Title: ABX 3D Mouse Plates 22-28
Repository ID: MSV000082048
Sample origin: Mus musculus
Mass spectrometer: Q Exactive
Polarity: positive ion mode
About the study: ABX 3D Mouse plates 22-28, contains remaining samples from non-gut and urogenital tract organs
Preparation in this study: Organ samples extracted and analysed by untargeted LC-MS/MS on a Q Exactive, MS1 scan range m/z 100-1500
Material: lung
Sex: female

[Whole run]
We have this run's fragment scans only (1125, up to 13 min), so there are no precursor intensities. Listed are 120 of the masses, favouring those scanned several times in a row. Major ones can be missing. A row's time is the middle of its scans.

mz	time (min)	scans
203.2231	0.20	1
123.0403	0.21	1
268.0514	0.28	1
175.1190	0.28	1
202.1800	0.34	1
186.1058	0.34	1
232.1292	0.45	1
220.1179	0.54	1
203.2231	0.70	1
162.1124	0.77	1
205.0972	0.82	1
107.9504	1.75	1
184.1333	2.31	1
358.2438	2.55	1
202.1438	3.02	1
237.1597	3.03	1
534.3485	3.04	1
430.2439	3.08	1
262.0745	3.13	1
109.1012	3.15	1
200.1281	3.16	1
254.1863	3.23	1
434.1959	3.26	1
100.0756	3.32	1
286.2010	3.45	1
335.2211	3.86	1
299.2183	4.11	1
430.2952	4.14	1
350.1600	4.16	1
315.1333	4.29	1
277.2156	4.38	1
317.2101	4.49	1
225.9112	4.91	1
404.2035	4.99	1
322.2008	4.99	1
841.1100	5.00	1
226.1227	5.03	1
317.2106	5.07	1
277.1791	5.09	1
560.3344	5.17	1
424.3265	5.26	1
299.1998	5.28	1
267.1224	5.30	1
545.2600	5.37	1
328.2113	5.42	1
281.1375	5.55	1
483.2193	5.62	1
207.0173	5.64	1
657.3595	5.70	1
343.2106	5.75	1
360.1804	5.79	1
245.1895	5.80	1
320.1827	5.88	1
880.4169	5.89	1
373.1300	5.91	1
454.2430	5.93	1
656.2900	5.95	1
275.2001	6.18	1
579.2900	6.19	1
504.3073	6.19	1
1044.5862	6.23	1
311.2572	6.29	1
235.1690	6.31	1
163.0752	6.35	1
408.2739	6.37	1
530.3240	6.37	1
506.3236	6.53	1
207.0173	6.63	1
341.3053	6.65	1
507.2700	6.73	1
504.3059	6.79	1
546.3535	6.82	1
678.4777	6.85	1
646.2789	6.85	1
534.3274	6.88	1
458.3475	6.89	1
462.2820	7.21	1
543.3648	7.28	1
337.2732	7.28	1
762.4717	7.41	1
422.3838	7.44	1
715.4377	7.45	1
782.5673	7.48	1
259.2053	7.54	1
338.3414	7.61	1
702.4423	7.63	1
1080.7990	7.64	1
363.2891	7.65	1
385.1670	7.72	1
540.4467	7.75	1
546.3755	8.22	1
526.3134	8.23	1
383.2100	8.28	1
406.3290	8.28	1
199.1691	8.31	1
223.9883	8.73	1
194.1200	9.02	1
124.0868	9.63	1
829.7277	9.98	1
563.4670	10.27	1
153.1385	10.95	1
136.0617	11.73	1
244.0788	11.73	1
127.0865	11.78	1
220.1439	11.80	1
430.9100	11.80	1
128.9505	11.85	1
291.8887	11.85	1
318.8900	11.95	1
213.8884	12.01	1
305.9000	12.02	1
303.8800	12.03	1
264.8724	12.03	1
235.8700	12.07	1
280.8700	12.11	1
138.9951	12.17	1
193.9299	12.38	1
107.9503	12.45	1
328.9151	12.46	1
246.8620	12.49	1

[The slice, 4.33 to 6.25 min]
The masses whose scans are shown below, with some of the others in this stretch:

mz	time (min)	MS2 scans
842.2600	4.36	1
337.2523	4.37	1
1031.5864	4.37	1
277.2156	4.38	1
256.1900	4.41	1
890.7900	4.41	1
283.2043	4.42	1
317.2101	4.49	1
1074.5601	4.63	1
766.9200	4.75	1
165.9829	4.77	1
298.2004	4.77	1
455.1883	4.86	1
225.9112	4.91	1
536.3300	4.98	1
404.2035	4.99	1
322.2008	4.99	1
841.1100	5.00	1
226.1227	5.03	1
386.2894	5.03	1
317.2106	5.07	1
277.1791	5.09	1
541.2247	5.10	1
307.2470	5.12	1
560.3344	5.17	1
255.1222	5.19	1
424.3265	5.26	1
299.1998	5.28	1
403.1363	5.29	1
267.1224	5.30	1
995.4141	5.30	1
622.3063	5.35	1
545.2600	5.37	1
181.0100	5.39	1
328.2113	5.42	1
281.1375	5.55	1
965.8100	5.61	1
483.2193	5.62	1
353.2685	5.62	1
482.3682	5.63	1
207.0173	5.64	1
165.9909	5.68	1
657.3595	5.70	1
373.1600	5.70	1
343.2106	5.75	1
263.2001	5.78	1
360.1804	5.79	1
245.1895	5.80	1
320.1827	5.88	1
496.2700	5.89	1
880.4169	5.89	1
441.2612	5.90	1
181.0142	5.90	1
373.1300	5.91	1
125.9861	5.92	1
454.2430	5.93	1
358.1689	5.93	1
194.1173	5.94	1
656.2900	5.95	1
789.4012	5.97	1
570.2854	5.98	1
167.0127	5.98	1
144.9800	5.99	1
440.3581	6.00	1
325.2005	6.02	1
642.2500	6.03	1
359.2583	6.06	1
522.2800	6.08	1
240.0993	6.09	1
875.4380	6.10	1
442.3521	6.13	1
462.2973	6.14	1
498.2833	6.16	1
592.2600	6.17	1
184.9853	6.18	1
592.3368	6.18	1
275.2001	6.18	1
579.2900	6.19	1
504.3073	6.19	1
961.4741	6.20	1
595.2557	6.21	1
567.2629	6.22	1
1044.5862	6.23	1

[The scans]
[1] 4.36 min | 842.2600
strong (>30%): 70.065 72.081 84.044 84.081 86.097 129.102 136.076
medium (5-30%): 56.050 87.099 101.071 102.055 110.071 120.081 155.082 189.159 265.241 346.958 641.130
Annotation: Low-mass fragments fit 136.076 C8H10NO+, 129.102 C6H13N2O+, 120.081 C8H10N+, 110.071 C5H8N3+, 102.055 C4H8NO2+, 101.071 C4H9N2O+, 86.097 C5H12N+, 84.081 C5H10N+, 84.044 C4H6NO+, 72.081 C4H10N+, 70.065 C4H8N+, 56.050 C3H6N+. Commonly read as 136.076 (tyrosine immonium), 110.071 (histidine immonium), 86.097 (leucine or isoleucine immonium), though other structures fit. Formula: undetermined. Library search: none.

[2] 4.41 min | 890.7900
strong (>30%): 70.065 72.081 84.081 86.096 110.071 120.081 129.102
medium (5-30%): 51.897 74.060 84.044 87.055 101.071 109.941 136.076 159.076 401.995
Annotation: Low-mass fragments fit 159.076 C6H11N2O3+, 136.076 C8H10NO+, 129.102 C6H13N2O+, 120.081 C8H10N+, 110.071 C5H8N3+, 101.071 C4H9N2O+, 87.055 C3H7N2O+, 86.096 C5H12N+, 84.081 C5H10N+, 84.044 C4H6NO+, 74.060 C3H8NO+, 72.081 C4H10N+, 70.065 C4H8N+. Commonly read as 120.081 (phenylalanine immonium), 110.071 (histidine immonium), 86.096 (leucine or isoleucine immonium), though other structures fit. Formula: undetermined. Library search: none.

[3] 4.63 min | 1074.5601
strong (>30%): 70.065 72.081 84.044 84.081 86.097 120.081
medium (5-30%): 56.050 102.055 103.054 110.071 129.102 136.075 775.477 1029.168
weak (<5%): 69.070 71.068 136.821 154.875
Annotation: Low-mass fragments fit 129.102 C6H13N2O+, 120.081 C8H10N+, 110.071 C5H8N3+, 103.054 C8H7+, 102.055 C4H8NO2+, 86.097 C5H12N+, 84.081 C5H10N+, 84.044 C4H6NO+, 72.081 C4H10N+, 70.065 C4H8N+, 56.050 C3H6N+. Commonly read as 120.081 (phenylalanine immonium), 110.071 (histidine immonium), 86.097 (leucine or isoleucine immonium), though other structures fit. Formula: undetermined. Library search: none.

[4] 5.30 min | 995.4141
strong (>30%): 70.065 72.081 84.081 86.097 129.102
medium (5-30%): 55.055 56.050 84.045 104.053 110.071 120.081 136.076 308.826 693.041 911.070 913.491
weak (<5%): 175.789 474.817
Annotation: Low-mass fragments fit 136.076 C8H10NO+, 129.102 C6H13N2O+, 120.081 C8H10N+, 110.071 C5H8N3+, 86.097 C5H12N+, 84.081 C5H10N+, 84.045 C4H6NO+, 72.081 C4H10N+, 70.065 C4H8N+, 56.050 C3H6N+, 55.055 C4H7+. Commonly read as 120.081 (phenylalanine immonium), 110.071 (histidine immonium), 86.097 (leucine or isoleucine immonium), though other structures fit. Formula: undetermined. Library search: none.

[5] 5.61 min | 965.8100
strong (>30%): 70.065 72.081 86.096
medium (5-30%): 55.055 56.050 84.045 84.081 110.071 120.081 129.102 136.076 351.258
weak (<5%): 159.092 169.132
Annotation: Low-mass fragments fit 136.076 C8H10NO+, 129.102 C6H13N2O+, 120.081 C8H10N+, 110.071 C5H8N3+, 86.096 C5H12N+, 84.081 C5H10N+, 84.045 C4H6NO+, 72.081 C4H10N+, 70.065 C4H8N+, 56.050 C3H6N+, 55.055 C4H7+. Commonly read as 120.081 (phenylalanine immonium), 110.071 (histidine immonium), 86.096 (leucine or isoleucine immonium), though other structures fit. Formula: undetermined. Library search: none.

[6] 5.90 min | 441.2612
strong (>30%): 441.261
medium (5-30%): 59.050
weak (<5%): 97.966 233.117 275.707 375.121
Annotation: Best ion formula, uncertain: C25H38NaO5+. Confidence 0.54.
Chance of each structure for C25H38O5 [M+Na]+: Simvastatin, CCC(C)(C)C(=O)OC1CC(C)C=C2C=CC(C)C(CCC3CC(O)CC(=O)O3)C21 (27%); something else (73%)
Assigned peaks: 441.261 precursor; 233.117 C14H17O3+; 59.050 C3H7O+

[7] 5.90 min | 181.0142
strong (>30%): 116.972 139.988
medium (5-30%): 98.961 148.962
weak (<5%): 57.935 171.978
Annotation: Likely inorganic or metal-containing ion. Confidence 0.80.

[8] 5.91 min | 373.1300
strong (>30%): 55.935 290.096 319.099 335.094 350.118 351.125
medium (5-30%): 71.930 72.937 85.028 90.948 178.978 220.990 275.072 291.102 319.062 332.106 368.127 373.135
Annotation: Reads as iron adduct ion (FeC17H28NO3Na+). Confidence 0.75.

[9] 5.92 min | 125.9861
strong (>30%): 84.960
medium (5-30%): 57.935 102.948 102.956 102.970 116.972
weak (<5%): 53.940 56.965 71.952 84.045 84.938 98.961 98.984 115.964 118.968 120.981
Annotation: Likely inorganic or metal-containing ion. Confidence 0.80.

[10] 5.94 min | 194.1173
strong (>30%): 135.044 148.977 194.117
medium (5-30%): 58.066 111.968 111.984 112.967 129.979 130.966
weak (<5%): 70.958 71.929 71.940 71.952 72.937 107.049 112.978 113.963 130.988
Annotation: Tentatively (4-carboxyphenyl)methyl-trimethylazanium, C[N+](C)(C)Cc1ccc(C(=O)O)cc1 (C11H16NO2, [M]+).

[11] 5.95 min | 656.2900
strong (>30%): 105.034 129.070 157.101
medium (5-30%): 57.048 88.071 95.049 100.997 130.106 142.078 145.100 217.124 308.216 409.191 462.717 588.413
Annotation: Low-mass fragments fit 157.101 C12H13+, 129.070 C10H9+, 95.049 C6H7O+. Formula: undetermined. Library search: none.

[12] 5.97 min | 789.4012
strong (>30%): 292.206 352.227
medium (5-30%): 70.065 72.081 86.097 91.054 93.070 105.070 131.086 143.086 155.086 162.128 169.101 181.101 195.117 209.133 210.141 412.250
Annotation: Low-mass fragments fit 169.101 C13H13+, 162.128 C11H16N+, 155.086 C12H11+, 143.086 C11H11+, 131.086 C10H11+, 105.070 C8H9+, 93.070 C7H9+, 91.054 C7H7+, 86.097 C5H12N+, 72.081 C4H10N+, 70.065 C4H8N+. Formula: undetermined. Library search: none.

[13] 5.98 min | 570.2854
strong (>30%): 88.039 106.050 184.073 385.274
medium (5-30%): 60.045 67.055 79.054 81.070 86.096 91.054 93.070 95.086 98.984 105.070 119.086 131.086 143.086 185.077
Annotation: A weak lead: LPS 22:6, C28H44NO9P, [M+H]+. Confidence 0.59.
Assigned peaks: 385.274 C25H37O3+ (C3H8NO6P lost); 184.073 C5H15NO4P+; 143.086 C11H11+; 131.086 C10H11+; 119.086 C9H11+; 106.050 C3H8NO3+; 105.070 C8H9+; 98.984 H4O4P+; 95.086 C7H11+; 93.070 C7H9+; 91.054 C7H7+; 88.039 C3H6NO2+; 86.096 C5H12N+; 81.070 C6H9+; 79.054 C6H7+; 67.055 C5H7+; 60.045 C2H6NO+

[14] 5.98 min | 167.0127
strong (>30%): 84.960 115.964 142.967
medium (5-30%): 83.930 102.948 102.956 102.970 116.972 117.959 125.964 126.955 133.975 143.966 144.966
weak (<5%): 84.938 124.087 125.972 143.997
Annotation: Likely inorganic or metal-containing ion. Confidence 0.80.

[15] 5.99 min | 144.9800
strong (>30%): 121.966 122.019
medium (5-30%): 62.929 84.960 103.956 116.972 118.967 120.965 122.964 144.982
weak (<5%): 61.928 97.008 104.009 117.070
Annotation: Likely inorganic or metal-containing ion. Confidence 0.80.

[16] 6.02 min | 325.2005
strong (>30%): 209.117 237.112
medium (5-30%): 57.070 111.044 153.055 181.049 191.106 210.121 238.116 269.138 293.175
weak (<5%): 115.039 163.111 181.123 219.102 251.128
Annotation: Ion C18H29O5+, likely [M+H]+ of C18H28O5; structure open. Confidence 0.84.
Assigned peaks: 293.175 C17H25O4+ (CH4O lost); 269.138 C14H21O5+ (C4H8 lost); 237.112 C13H17O4+ (C5H12O lost); 209.117 C12H17O3+ (C6H12O2 lost); 191.106 C12H15O2+ (C6H14O3 lost); 181.049 C9H9O4+ (C9H20O lost); 153.055 C8H9O3+ (C10H20O2 lost); 111.044 C6H7O2+; 57.070 C4H9+

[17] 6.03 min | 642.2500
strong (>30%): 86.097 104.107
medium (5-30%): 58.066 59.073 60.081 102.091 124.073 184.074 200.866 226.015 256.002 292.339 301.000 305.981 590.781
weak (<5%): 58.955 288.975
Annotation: Low-mass fragments fit 104.107 C5H14NO+, 102.091 C5H12NO+, 86.097 C5H12N+, 60.081 C3H10N+, 58.066 C3H8N+. Commonly read as 104.107 (choline), though other structures fit. Formula: undetermined. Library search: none.

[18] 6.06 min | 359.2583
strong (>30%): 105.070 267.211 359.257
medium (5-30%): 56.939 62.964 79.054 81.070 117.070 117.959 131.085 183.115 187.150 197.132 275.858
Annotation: Best ion formula, uncertain: C23H35O3+. Confidence 0.72.
Chance of each structure for C23H34O3 [M+H]+: CCC(=O)OC1CCC2C3CCC4CC(=O)C=C(C)C4(C)C3CCC12C (10%); CCC=CCC=CCC=CCC=CCC=CCCCC(=O)OCC1CO1 (8%); CCC(=O)OC1CCC2C3CCC4=CC(=O)C(CC)CC4C3CCC12C (6%); something else (76%)
Assigned peaks: 359.257 precursor; 267.211 C20H27+ (C3H8O3 lost); 197.132 C15H17+ (C8H18O3 lost); 131.085 C10H11+; 117.070 C9H9+; 105.070 C8H9+; 81.070 C6H9+; 79.054 C6H7+

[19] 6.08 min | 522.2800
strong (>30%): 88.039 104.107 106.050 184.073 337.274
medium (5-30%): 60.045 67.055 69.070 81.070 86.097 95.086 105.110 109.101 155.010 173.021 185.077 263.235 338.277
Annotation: A weak lead: LPS 18:2, C24H44NO9P, [M+H]+. Confidence 0.70.
Assigned peaks: 337.274 C21H37O3+ (C3H8NO6P lost); 184.073 C5H15NO4P+; 173.021 C3H10O6P+; 155.010 C3H8O5P+; 109.101 C8H13+; 106.050 C3H8NO3+; 104.107 C5H14NO+; 95.086 C7H11+; 88.039 C3H6NO2+; 86.097 C5H12N+; 81.070 C6H9+; 69.070 C5H9+; 67.055 C5H7+; 60.045 C2H6NO+

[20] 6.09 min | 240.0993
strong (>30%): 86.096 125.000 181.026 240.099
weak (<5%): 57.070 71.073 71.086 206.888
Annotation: [M]+ of C8H19NO5P; a weak lead is C[N+](C)(C)CCOP(=O)(O)OCCC=O or something close to it. Confidence 0.50. Class: Organic phosphoric acids and derivatives.
Assigned peaks: 240.099 precursor; 181.026 C5H10O5P+ (C3H9N lost); 125.000 C2H6O4P+ (C6H13NO lost); 86.096 C5H12N+ (C3H7O5P lost)

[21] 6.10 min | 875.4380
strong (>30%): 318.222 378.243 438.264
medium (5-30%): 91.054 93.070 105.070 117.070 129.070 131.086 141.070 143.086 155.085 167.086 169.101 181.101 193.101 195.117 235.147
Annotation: Low-mass fragments fit 169.101 C13H13+, 155.085 C12H11+, 143.086 C11H11+, 141.070 C11H9+, 131.086 C10H11+, 129.070 C10H9+, 117.070 C9H9+, 105.070 C8H9+, 93.070 C7H9+, 91.054 C7H7+. Commonly read as 91.054 (benzyl or tropylium), though other structures fit. Formula: undetermined. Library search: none.

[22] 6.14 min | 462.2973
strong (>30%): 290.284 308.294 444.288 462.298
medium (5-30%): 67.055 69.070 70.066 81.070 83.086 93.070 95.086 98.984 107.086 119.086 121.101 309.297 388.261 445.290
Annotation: Likely the lipid LPE O-18:3 (C23H44NO6P, [M+H]+). Confidence 0.84.
Assigned peaks: 462.298 precursor; 444.288 C23H43NO5P+ (H2O lost); 388.261 C20H39NO4P+ (C3H6O2 lost); 308.294 C20H38NO+ (C3H7O5P lost); 290.284 C20H36N+ (C3H9O6P lost); 121.101 C9H13+; 119.086 C9H11+; 107.086 C8H11+; 98.984 H4O4P+; 95.086 C7H11+; 93.070 C7H9+; 83.086 C6H11+; 81.070 C6H9+; 70.066 C4H8N+; 69.070 C5H9+; 67.055 C5H7+

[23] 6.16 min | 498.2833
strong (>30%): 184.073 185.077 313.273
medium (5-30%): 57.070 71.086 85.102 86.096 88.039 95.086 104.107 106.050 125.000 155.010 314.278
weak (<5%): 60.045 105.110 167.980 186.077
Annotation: A weak lead: LPS 16:0, C22H44NO9P, [M+H]+. Confidence 0.56.
Assigned peaks: 313.273 C19H37O3+ (C3H8NO6P lost); 184.073 C5H15NO4P+; 155.010 C3H8O5P+; 125.000 C2H6O4P+; 106.050 C3H8NO3+; 104.107 C5H14NO+; 95.086 C7H11+; 88.039 C3H6NO2+; 86.096 C5H12N+; 85.102 C6H13+; 71.086 C5H11+; 57.070 C4H9+

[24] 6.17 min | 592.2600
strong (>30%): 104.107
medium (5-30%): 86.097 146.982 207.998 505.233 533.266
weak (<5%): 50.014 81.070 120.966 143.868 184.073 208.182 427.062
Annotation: Low-mass fragments fit 104.107 C5H14NO+, 86.097 C5H12N+. Commonly read as 104.107 (choline), though other structures fit. Formula: undetermined. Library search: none.

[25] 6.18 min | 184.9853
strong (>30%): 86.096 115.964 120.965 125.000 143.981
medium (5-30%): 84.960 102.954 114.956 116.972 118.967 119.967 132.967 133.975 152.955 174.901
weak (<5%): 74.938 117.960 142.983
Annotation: Likely inorganic or metal-containing ion. Confidence 0.80.

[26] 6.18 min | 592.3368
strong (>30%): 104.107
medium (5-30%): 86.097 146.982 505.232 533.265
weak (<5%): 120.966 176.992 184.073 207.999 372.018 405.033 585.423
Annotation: Likely the lipid LPC 22:5 (C30H52NO7P, [M+Na]+). Confidence 0.88.
Assigned peaks: 533.265 C27H43NaO7P+ (C3H9N lost); 505.232 C25H39NaO7P+ (C5H13N lost); 207.999 C3H8NNaO6P+; 146.982 C2H5NaO4P+; 104.107 C5H14NO+; 86.097 C5H12N+

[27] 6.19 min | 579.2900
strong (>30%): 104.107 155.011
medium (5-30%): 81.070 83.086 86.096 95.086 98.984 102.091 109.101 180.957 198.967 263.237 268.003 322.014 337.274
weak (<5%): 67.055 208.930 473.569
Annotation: Low-mass fragments fit 109.101 C8H13+, 104.107 C5H14NO+, 102.091 C5H12NO+, 95.086 C7H11+, 86.096 C5H12N+, 83.086 C6H11+, 81.070 C6H9+. Commonly read as 104.107 (choline), 86.096 (leucine or isoleucine immonium), though other structures fit. Formula: undetermined. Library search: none.

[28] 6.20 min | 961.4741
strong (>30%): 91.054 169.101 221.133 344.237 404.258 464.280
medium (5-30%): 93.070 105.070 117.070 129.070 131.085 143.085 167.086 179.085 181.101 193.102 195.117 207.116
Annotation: Low-mass fragments fit 169.101 C13H13+, 143.085 C11H11+, 131.085 C10H11+, 129.070 C10H9+, 117.070 C9H9+, 105.070 C8H9+, 93.070 C7H9+, 91.054 C7H7+. Commonly read as 91.054 (benzyl or tropylium), though other structures fit. Formula: undetermined. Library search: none.

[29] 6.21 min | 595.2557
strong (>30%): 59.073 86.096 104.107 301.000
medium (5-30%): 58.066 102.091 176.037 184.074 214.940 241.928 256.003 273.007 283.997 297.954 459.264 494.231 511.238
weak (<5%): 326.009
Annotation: Low-mass fragments fit 104.107 C5H14NO+, 102.091 C5H12NO+, 86.096 C5H12N+, 58.066 C3H8N+. Commonly read as 104.107 (choline), though other structures fit. Formula: undetermined. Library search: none.

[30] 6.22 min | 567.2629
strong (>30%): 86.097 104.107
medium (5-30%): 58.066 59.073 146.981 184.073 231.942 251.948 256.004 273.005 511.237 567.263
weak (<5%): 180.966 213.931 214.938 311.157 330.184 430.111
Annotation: Low-mass fragments fit 104.107 C5H14NO+, 86.097 C5H12N+, 58.066 C3H8N+. Commonly read as 104.107 (choline), though other structures fit. Formula: undetermined. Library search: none.

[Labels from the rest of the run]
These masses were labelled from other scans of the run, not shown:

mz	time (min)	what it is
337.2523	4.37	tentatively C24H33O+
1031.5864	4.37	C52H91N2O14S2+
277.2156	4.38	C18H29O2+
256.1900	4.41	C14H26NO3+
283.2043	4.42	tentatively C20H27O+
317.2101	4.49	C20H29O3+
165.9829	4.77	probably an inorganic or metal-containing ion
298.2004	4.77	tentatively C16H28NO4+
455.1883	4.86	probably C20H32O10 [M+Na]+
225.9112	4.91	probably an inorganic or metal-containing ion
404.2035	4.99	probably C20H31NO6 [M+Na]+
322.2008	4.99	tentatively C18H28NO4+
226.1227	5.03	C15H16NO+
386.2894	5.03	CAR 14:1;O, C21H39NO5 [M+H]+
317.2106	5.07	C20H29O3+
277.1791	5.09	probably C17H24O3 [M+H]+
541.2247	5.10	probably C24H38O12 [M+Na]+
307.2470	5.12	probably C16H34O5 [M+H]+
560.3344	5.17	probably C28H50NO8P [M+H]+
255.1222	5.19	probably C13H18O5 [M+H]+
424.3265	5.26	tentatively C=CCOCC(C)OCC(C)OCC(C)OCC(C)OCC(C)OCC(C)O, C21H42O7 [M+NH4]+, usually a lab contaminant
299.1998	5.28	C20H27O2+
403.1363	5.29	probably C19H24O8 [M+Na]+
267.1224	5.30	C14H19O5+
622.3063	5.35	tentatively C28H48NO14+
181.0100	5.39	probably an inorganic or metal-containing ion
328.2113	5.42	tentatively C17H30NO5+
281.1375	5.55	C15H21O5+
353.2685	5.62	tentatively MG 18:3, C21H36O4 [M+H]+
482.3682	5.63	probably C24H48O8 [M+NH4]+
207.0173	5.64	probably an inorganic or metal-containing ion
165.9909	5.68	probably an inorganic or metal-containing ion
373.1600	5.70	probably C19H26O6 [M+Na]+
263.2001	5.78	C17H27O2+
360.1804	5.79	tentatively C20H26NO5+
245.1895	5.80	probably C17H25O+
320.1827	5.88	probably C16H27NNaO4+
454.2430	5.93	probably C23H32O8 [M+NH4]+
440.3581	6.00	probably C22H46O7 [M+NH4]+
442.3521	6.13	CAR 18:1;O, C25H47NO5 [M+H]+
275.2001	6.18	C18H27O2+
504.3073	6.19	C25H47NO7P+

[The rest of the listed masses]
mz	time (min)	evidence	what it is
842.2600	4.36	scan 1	unknown
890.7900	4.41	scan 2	unknown
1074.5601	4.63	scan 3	unknown
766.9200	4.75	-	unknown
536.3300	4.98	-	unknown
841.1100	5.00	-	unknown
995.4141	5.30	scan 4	unknown
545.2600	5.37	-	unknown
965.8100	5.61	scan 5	unknown
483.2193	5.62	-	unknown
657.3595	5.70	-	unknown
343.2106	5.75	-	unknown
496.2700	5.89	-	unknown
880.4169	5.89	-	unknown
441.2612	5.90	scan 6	tentatively C25H38NaO5+
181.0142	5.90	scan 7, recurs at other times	probably an inorganic or metal-containing ion (perhaps background, or a peak's tail)
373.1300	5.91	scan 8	probably an iron adduct ion
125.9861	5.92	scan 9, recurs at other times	probably an inorganic or metal-containing ion (perhaps background, or a peak's tail)
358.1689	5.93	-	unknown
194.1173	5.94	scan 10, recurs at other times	tentatively (4-carboxyphenyl)methyl-trimethylazanium, C11H16NO2 [M]+, usually a lab contaminant (perhaps background, or a peak's tail)
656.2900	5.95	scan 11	unknown
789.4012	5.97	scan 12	unknown
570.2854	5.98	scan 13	tentatively LPS 22:6, C28H44NO9P [M+H]+
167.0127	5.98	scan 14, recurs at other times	probably an inorganic or metal-containing ion (perhaps background, or a peak's tail)
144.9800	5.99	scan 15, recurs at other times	probably an inorganic or metal-containing ion (perhaps background, or a peak's tail)
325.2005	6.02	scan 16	probably C18H28O5 [M+H]+
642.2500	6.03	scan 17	unknown
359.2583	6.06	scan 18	tentatively C23H35O3+
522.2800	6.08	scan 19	tentatively LPS 18:2, C24H44NO9P [M+H]+
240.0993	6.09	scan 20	tentatively C[N+](C)(C)CCOP(=O)(O)OCCC=O or an isomer, C8H19NO5P [M]+
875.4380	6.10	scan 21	unknown
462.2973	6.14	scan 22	likely LPE O-18:3, C23H44NO6P [M+H]+
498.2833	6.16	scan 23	tentatively LPS 16:0, C22H44NO9P [M+H]+
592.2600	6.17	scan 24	unknown
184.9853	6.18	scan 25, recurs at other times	probably an inorganic or metal-containing ion (perhaps background, or a peak's tail)
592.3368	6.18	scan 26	likely LPC 22:5, C30H52NO7P [M+Na]+
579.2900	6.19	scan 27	unknown
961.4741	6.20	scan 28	unknown
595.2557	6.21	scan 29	unknown
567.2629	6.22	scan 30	unknown
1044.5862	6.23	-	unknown